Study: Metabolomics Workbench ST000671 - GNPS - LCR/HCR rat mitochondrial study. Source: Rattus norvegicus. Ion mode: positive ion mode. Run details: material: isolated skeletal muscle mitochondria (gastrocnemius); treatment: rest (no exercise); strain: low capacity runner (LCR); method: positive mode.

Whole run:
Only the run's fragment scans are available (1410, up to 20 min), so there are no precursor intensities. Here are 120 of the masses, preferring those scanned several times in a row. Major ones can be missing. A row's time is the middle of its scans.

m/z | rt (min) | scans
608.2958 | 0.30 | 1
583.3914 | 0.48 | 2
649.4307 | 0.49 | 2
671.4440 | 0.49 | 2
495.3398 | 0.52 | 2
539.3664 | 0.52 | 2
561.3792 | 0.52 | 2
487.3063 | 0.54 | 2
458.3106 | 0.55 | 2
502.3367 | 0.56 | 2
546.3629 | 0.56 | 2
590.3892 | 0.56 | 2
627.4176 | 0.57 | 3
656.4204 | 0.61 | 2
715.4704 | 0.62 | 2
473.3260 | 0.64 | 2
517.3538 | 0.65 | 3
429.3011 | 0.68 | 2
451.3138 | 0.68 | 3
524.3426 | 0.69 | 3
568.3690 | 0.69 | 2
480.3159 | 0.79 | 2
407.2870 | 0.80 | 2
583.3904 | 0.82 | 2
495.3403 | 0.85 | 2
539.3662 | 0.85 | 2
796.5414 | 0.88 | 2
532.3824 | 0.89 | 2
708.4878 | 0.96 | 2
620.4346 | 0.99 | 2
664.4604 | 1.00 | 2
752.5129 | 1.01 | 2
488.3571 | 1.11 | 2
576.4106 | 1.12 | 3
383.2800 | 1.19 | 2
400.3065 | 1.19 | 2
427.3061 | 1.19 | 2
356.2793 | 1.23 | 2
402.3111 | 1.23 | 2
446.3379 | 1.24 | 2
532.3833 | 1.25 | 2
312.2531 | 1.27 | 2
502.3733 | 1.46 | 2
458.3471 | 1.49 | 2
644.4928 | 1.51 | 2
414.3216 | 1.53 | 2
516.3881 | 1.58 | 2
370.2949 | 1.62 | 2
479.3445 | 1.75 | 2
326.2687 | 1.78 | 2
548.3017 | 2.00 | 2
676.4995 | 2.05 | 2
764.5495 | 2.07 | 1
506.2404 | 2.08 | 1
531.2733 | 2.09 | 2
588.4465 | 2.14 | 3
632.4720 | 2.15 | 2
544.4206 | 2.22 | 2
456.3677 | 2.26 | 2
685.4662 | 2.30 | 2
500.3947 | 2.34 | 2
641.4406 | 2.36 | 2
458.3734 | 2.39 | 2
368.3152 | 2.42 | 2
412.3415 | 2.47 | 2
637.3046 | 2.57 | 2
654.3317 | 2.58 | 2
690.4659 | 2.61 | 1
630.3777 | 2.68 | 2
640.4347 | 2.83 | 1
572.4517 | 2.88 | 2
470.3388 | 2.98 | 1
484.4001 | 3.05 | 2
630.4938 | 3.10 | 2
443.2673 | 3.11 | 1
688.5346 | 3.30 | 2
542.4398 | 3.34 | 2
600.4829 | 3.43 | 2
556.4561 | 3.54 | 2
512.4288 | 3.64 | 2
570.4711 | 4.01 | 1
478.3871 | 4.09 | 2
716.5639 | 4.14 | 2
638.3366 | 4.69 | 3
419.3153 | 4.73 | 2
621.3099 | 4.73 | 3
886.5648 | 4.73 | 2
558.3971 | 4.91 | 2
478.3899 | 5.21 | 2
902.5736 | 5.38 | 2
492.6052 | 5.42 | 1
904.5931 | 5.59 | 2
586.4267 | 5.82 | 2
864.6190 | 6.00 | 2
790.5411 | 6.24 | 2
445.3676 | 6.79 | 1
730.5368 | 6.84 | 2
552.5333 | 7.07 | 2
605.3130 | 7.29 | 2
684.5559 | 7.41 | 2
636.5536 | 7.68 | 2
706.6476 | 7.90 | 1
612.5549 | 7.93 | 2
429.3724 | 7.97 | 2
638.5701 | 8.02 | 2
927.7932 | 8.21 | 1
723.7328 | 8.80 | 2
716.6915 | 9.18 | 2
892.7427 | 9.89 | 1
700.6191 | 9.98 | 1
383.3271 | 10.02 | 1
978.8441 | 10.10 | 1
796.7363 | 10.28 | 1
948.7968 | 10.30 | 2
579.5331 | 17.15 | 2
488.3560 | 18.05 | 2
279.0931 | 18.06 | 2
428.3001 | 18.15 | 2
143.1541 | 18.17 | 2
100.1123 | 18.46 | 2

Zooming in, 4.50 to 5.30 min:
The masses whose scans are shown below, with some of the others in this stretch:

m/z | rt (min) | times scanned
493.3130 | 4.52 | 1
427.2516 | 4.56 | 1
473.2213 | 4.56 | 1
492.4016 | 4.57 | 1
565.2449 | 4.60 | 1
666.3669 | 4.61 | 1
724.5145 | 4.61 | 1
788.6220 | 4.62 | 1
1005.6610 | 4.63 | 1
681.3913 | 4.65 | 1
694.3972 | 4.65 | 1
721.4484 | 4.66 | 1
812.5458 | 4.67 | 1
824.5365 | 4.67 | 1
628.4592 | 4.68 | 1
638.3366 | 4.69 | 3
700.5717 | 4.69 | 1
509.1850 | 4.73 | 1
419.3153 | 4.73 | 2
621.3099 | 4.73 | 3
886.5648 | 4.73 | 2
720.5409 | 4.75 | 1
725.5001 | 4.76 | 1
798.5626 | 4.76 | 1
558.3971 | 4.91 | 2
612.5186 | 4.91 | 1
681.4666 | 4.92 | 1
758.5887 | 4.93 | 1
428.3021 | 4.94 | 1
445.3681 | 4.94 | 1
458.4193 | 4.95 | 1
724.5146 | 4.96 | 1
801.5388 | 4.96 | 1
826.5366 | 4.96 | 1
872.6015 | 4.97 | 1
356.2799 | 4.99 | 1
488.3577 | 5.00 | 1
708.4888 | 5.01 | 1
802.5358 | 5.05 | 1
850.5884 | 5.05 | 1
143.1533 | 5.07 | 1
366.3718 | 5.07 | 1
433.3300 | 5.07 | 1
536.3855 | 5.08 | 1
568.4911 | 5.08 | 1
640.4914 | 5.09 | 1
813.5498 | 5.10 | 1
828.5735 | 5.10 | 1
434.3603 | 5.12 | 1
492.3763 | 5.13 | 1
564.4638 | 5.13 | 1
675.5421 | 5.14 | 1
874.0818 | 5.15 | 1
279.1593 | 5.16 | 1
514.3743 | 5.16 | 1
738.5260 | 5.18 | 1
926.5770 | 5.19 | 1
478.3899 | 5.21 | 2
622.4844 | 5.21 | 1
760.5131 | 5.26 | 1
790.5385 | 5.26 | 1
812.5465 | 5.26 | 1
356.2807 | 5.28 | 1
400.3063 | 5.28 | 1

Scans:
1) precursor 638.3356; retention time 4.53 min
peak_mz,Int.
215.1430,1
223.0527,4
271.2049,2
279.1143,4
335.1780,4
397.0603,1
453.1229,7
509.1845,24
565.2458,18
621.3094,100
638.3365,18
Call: Best ion formula, uncertain: C33H54NO7P2+. Estimated probability 0.59.
Candidates for C33H50O7P2 [M+NH4]+, with the chance of each: CC(C)(C)c1ccc(OP2OCC3(CO2)COP(=O)(Oc2ccc(C(C)(C)C)cc2C(C)(C)C)OC3)c(C(C)(C)C)c1 39%; something else 61%
Peak assignments: 453.1229: C21H27O7P2+; 509.1845: C25H35O7P2+; 565.2458: C29H43O7P2+; 621.3094: C33H51O7P2+; 638.3365: C33H54NO7P2+ (precursor)

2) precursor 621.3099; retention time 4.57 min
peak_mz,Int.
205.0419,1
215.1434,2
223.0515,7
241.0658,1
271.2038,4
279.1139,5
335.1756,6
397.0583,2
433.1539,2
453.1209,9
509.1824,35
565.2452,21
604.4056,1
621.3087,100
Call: C33H51O7P2+; most likely C33H50O7P2 as [M+H]+. No structure assigned. Estimated probability 0.94. Class: Benzene and substituted derivatives.
Peak assignments: 215.1434: C15H19O+; 223.0515: C11H12O3P+; 271.2038: C19H27O+; 397.0583: C17H19O7P2+; 433.1539: C19H31O7P2+; 453.1209: C21H27O7P2+; 509.1824: C25H35O7P2+; 565.2452: C29H43O7P2+; 621.3087: C33H51O7P2+ (precursor)

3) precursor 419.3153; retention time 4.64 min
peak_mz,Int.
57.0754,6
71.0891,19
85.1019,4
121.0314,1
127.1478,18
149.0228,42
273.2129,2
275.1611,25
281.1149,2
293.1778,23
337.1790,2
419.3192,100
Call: By mass alone: 127.1478 C9H19+, 85.1019 C6H13+. No formula scored well. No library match.

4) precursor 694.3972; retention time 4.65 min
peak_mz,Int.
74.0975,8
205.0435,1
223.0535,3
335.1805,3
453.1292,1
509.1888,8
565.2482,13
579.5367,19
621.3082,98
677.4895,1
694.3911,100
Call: By mass alone: 74.0975 C4H12N+. Formula candidates: C33H60NO14+, score 0.14. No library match.

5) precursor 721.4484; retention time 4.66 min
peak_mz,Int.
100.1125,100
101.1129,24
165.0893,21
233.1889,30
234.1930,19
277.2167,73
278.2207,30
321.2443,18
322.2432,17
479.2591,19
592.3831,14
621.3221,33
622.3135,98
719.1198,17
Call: By mass alone: 100.1125 C6H14N+. No formula scored well. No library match.

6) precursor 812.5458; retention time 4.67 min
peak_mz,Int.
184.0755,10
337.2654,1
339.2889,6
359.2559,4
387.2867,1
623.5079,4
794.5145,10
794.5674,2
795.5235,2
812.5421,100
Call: Precursor ion composition C44H79NO10P+; no structure assigned.
Peak assignments: 184.0755: C12H10NO+; 339.2889: C21H39O3+; 359.2559: C23H35O3+; 387.2867: C25H39O3+; 794.5145: C44H75O10P+•; 812.5421: C44H79NO10P+ (precursor)

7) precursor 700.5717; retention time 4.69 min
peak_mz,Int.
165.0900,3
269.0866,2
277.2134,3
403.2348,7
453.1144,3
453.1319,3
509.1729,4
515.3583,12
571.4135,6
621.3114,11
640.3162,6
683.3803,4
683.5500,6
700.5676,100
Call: Neutral losses: NH3 to 683.5500. No formula scored well. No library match.

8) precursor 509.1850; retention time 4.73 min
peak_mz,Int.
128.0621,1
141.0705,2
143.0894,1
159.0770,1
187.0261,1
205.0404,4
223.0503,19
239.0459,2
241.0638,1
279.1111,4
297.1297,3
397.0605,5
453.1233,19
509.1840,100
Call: Likely metal adduct ion. Estimated probability 0.66.

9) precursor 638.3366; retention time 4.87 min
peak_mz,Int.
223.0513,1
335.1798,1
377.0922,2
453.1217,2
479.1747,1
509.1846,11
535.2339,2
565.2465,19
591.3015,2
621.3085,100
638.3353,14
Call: This mass peaks at the same time as that of scan 2, and the two masses fit one molecule, C33H50O7P2, as [M+H]+ there and [M+NH4]+ here. The ion is then C33H54NO7P2+.
Candidates for C33H50O7P2 [M+NH4]+, with the chance of each: CC(C)(C)c1ccc(OP2OCC3(CO2)COP(=O)(Oc2ccc(C(C)(C)C)cc2C(C)(C)C)OC3)c(C(C)(C)C)c1 39%; something else 61%
Peak assignments: 509.1846: C25H35O7P2+; 565.2465: C29H43O7P2+; 621.3085: C33H51O7P2+; 638.3353: C33H54NO7P2+ (precursor)

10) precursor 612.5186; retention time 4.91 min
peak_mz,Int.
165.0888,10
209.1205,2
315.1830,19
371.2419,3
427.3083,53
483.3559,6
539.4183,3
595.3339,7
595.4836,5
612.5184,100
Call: Formula candidates: C36H70NO6+, score 0.52. If C36H70NO6+: fragments: 427.3083 C24H43O6+, 371.2419 C20H35O6+. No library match.

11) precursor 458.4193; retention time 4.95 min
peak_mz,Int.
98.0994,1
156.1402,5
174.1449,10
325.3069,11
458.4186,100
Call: Ion formula C27H56NO4+; adduct and structure open. A better scan would help confirm this.

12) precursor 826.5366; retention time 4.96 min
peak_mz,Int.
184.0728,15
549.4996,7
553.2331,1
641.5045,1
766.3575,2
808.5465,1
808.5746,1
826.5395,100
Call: PC 40:10, C48H76NO8P, [M+H]+; phosphatidylcholine by its class-specific fragments. Only the total of carbons and double bonds is known.
Peak assignments: 184.0728: C5H15NO4P+; 641.5045: C41H70O3P+; 826.5395: C48H77NO8P+ (precursor)

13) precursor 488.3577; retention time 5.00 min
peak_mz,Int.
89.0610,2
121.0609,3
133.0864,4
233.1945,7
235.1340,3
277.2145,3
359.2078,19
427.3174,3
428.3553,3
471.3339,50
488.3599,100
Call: Tentatively CC(C)(C)CC(C)(C)c1ccc(OCCOCCOCCOCCOCCOCCO)cc1 or a related isomer (C26H46O7, [M+NH4]+). Estimated probability 0.53. Class: Benzene and substituted derivatives.
Candidates for C26H46O7 [M+NH4]+, with the chance of each: CC(C)(C)CC(C)(C)c1ccc(OCCOCCOCCOCCOCCOCCO)cc1 45%; something else 55%
Peak assignments: 235.1340: C14H19O3+; 359.2078: C18H31O7+; 471.3339: C26H47O7+; 488.3599: C26H50NO7+ (precursor)

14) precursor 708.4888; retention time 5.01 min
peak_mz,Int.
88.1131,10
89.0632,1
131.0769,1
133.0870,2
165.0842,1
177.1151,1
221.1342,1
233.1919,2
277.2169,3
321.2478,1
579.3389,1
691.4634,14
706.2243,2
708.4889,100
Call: Ion formula C36H70NO12+; adduct and structure open. Estimated probability 0.99.
Peak assignments: 133.0870: C6H13O3+; 277.2169: C18H29O2+; 579.3389: C28H51O12+; 691.4634: C36H67O12+; 708.4889: C36H70NO12+ (precursor)

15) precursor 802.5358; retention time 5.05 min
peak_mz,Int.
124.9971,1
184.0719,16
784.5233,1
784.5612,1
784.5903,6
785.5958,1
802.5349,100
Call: phosphatidylcholine; PC 38:8; C46H76NO8P; [M+H]+.
Peak assignments: 184.0719: C5H15NO4P+; 784.5233: C46H75NO7P+; 802.5349: C46H77NO8P+ (precursor)

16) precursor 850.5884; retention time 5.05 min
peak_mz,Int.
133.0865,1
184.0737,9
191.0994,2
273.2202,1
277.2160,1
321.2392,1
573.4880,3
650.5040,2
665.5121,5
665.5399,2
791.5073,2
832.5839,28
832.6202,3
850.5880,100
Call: C48H85NO9P+; most likely C48H84NO9P as [M+H]+. No structure assigned. Estimated probability 0.77. Class: Glycerophospholipids.
Peak assignments: 184.0737: C5H15NO4P+; 273.2202: C19H29O+; 573.4880: C37H65O4+; 832.5839: C48H83NO8P+; 850.5880: C48H85NO9P+ (precursor)

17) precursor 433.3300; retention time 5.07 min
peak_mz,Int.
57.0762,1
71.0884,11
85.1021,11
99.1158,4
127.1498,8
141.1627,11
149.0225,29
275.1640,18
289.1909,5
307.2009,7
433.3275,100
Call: C27H45O4+; most likely C27H44O4 as [M+H]+. No structure assigned. Estimated probability 0.97. Class: Benzene and substituted derivatives.
Candidates for C27H44O4 [M+H]+, with the chance of each: 2-O-decyl 1-O-nonyl benzene-1,2-dicarboxylate, CCCCCCCCCCOC(=O)c1ccccc1C(=O)OCCCCCCCCC 7%; C=CC(C)(C)OC(=O)C(C)C1CCC2C3C(O)CC4CC(O)CCC4(C)C3CCC12C 5%; something else 88%
Peak assignments: 85.1021: C6H13+; 99.1158: C7H15+; 141.1627: C10H21+; 149.0225: C8H5O3+; 275.1640: C17H23O3+; 433.3275: C27H45O4+ (precursor)

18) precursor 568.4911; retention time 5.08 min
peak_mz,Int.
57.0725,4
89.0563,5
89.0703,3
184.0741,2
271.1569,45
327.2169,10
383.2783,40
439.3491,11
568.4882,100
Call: Formula candidates: C34H66NO5+, score 0.62. If C34H66NO5+: assigned ions: 383.2783 C22H39O5+, 327.2169 C18H31O5+. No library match.

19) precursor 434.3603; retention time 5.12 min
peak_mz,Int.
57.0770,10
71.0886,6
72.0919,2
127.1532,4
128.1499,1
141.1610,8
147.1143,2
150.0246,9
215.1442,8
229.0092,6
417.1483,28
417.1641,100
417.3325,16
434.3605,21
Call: Best ion formula, uncertain: C25H49NNaO3+. This ion alone may not settle the call. Some main peaks are unassigned, so the spectrum may be mixed.

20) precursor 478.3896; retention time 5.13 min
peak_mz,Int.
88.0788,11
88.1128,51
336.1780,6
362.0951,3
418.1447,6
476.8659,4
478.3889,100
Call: Best ion formula, uncertain: C29H52NO4+. A better scan would help confirm this. Estimated probability 0.61.
Peak assignments: 88.1128: C5H14N+; 478.3889: C29H52NO4+ (precursor)

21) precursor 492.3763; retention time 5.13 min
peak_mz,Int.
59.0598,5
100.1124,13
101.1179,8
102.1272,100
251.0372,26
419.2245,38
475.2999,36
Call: By mass alone: 102.1272 C6H16N+, 100.1124 C6H14N+. No formula scored well. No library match.

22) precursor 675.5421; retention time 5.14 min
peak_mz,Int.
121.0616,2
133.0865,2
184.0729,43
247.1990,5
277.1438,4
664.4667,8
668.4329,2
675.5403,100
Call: Lipid: SM 32:1;O2 (C37H75N2O6P, [M+H]+).
Peak assignments: 184.0729: C5H15NO4P+; 675.5403: C37H76N2O6P+ (precursor)

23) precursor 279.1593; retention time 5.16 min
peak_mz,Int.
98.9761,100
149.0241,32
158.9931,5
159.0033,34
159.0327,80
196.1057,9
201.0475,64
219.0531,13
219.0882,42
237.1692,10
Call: Likely calcium adduct ion: CaC10H27N2O4+. Estimated probability 0.73.

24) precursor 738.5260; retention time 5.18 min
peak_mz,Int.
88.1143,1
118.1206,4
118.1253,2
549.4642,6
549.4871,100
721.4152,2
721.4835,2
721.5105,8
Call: Level 3: PG 32:1 | C38H73O10P | [M+NH4]+.
Peak assignments: 549.4642: C31H66O5P+; 549.4871: C35H65O4+

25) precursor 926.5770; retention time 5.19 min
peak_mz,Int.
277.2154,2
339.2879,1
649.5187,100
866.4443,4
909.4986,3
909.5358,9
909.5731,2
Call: Level 3: PI 40:7 | C49H81O13P | [M+NH4]+.

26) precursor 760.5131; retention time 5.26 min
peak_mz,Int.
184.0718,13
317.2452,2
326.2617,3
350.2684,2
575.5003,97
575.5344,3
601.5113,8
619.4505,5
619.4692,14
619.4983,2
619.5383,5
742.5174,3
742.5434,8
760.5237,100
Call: phosphatidylserine; PS 34:2; C40H74NO10P; [M+H]+.
Peak assignments: 575.5003: C37H67O4+; 619.4505: C37H64O5P+; 619.4692: C34H68O7P+

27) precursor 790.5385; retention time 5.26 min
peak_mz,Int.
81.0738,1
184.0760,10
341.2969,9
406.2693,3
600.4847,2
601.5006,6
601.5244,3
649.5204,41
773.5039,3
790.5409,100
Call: Best ion formula, uncertain: C45H77NO8P+. Estimated probability 0.85. Class: Glycerophospholipids.
Peak assignments: 184.0760: C12H10NO+; 406.2693: C20H41NO5P+; 649.5204: C43H69O4+; 790.5409: C45H77NO8P+ (precursor)

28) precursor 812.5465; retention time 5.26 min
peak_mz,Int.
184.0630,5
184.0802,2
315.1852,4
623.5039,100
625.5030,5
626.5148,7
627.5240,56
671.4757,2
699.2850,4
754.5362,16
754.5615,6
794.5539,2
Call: C44H79NO10P+; most likely C44H78NO10P as [M+H]+. No structure assigned. Estimated probability 0.90. Class: Glycerophospholipids.
Peak assignments: 625.5030: C37H69O7+; 754.5362: C42H77NO8P+

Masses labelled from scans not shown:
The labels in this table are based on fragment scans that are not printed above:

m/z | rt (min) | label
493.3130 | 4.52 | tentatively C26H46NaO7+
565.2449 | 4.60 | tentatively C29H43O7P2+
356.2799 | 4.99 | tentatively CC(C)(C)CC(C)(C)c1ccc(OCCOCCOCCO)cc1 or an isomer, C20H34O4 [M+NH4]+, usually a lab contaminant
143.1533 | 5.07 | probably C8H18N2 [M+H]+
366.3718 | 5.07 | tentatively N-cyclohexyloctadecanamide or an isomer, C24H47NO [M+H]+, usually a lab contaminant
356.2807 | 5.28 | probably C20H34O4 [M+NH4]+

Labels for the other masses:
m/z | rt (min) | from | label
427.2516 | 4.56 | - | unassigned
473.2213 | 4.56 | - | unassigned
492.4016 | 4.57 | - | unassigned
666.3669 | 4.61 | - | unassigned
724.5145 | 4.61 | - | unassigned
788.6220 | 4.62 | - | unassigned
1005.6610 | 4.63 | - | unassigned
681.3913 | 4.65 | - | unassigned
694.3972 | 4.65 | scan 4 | unassigned
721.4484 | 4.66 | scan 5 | unassigned
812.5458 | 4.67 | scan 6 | C44H79NO10P+
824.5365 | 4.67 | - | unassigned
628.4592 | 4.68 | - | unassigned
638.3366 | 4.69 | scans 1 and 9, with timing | probably [M+NH4]+ of the molecule that gives 621.3099 (C33H50O7P2)
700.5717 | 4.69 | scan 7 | unassigned
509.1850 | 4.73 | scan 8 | probably a metal adduct ion
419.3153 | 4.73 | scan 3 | unassigned
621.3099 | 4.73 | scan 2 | probably C33H50O7P2 [M+H]+
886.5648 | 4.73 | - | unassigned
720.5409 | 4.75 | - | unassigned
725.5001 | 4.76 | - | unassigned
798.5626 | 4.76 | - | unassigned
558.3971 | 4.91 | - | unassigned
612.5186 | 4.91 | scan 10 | unassigned
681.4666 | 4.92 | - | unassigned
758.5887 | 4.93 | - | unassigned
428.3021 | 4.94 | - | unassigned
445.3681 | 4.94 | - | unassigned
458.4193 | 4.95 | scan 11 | probably C27H56NO4+
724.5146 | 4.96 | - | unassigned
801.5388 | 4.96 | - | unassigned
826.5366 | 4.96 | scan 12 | PC 40:10, C48H76NO8P [M+H]+
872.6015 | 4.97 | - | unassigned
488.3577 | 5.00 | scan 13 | tentatively CC(C)(C)CC(C)(C)c1ccc(OCCOCCOCCOCCOCCOCCO)cc1 or an isomer, C26H46O7 [M+NH4]+, usually a lab contaminant
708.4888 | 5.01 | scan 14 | C36H70NO12+
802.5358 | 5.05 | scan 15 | PC 38:8, C46H76NO8P [M+H]+
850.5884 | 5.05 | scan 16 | probably C48H84NO9P [M+H]+
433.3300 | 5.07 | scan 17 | probably C27H44O4 [M+H]+
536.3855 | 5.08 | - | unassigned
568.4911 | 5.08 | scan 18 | unassigned
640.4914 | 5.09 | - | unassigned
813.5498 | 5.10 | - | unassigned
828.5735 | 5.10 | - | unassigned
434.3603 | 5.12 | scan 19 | tentatively C25H49NNaO3+ (the spectrum may be mixed)
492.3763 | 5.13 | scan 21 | unassigned
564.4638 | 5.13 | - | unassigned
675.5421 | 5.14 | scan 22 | SM 32:1;O2, C37H75N2O6P [M+H]+
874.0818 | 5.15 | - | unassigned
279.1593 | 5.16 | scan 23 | probably a calcium adduct ion
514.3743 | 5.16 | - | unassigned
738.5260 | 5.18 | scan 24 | PG 32:1 or its isomer BMP, C38H73O10P [M+NH4]+
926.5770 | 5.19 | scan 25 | PI 40:7, C49H81O13P [M+NH4]+
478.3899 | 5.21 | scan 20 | tentatively C29H52NO4+
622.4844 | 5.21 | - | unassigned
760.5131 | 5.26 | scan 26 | PS 34:2, C40H74NO10P [M+H]+
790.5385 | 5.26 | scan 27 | tentatively C45H77NO8P+
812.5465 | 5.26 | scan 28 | probably C44H78NO10P [M+H]+
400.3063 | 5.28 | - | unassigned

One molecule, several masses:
- At 4.73 min, 2 masses probably come from one molecule, C33H50O7P2: 621.3099 [M+H]+ and 638.3366 [M+NH4]+.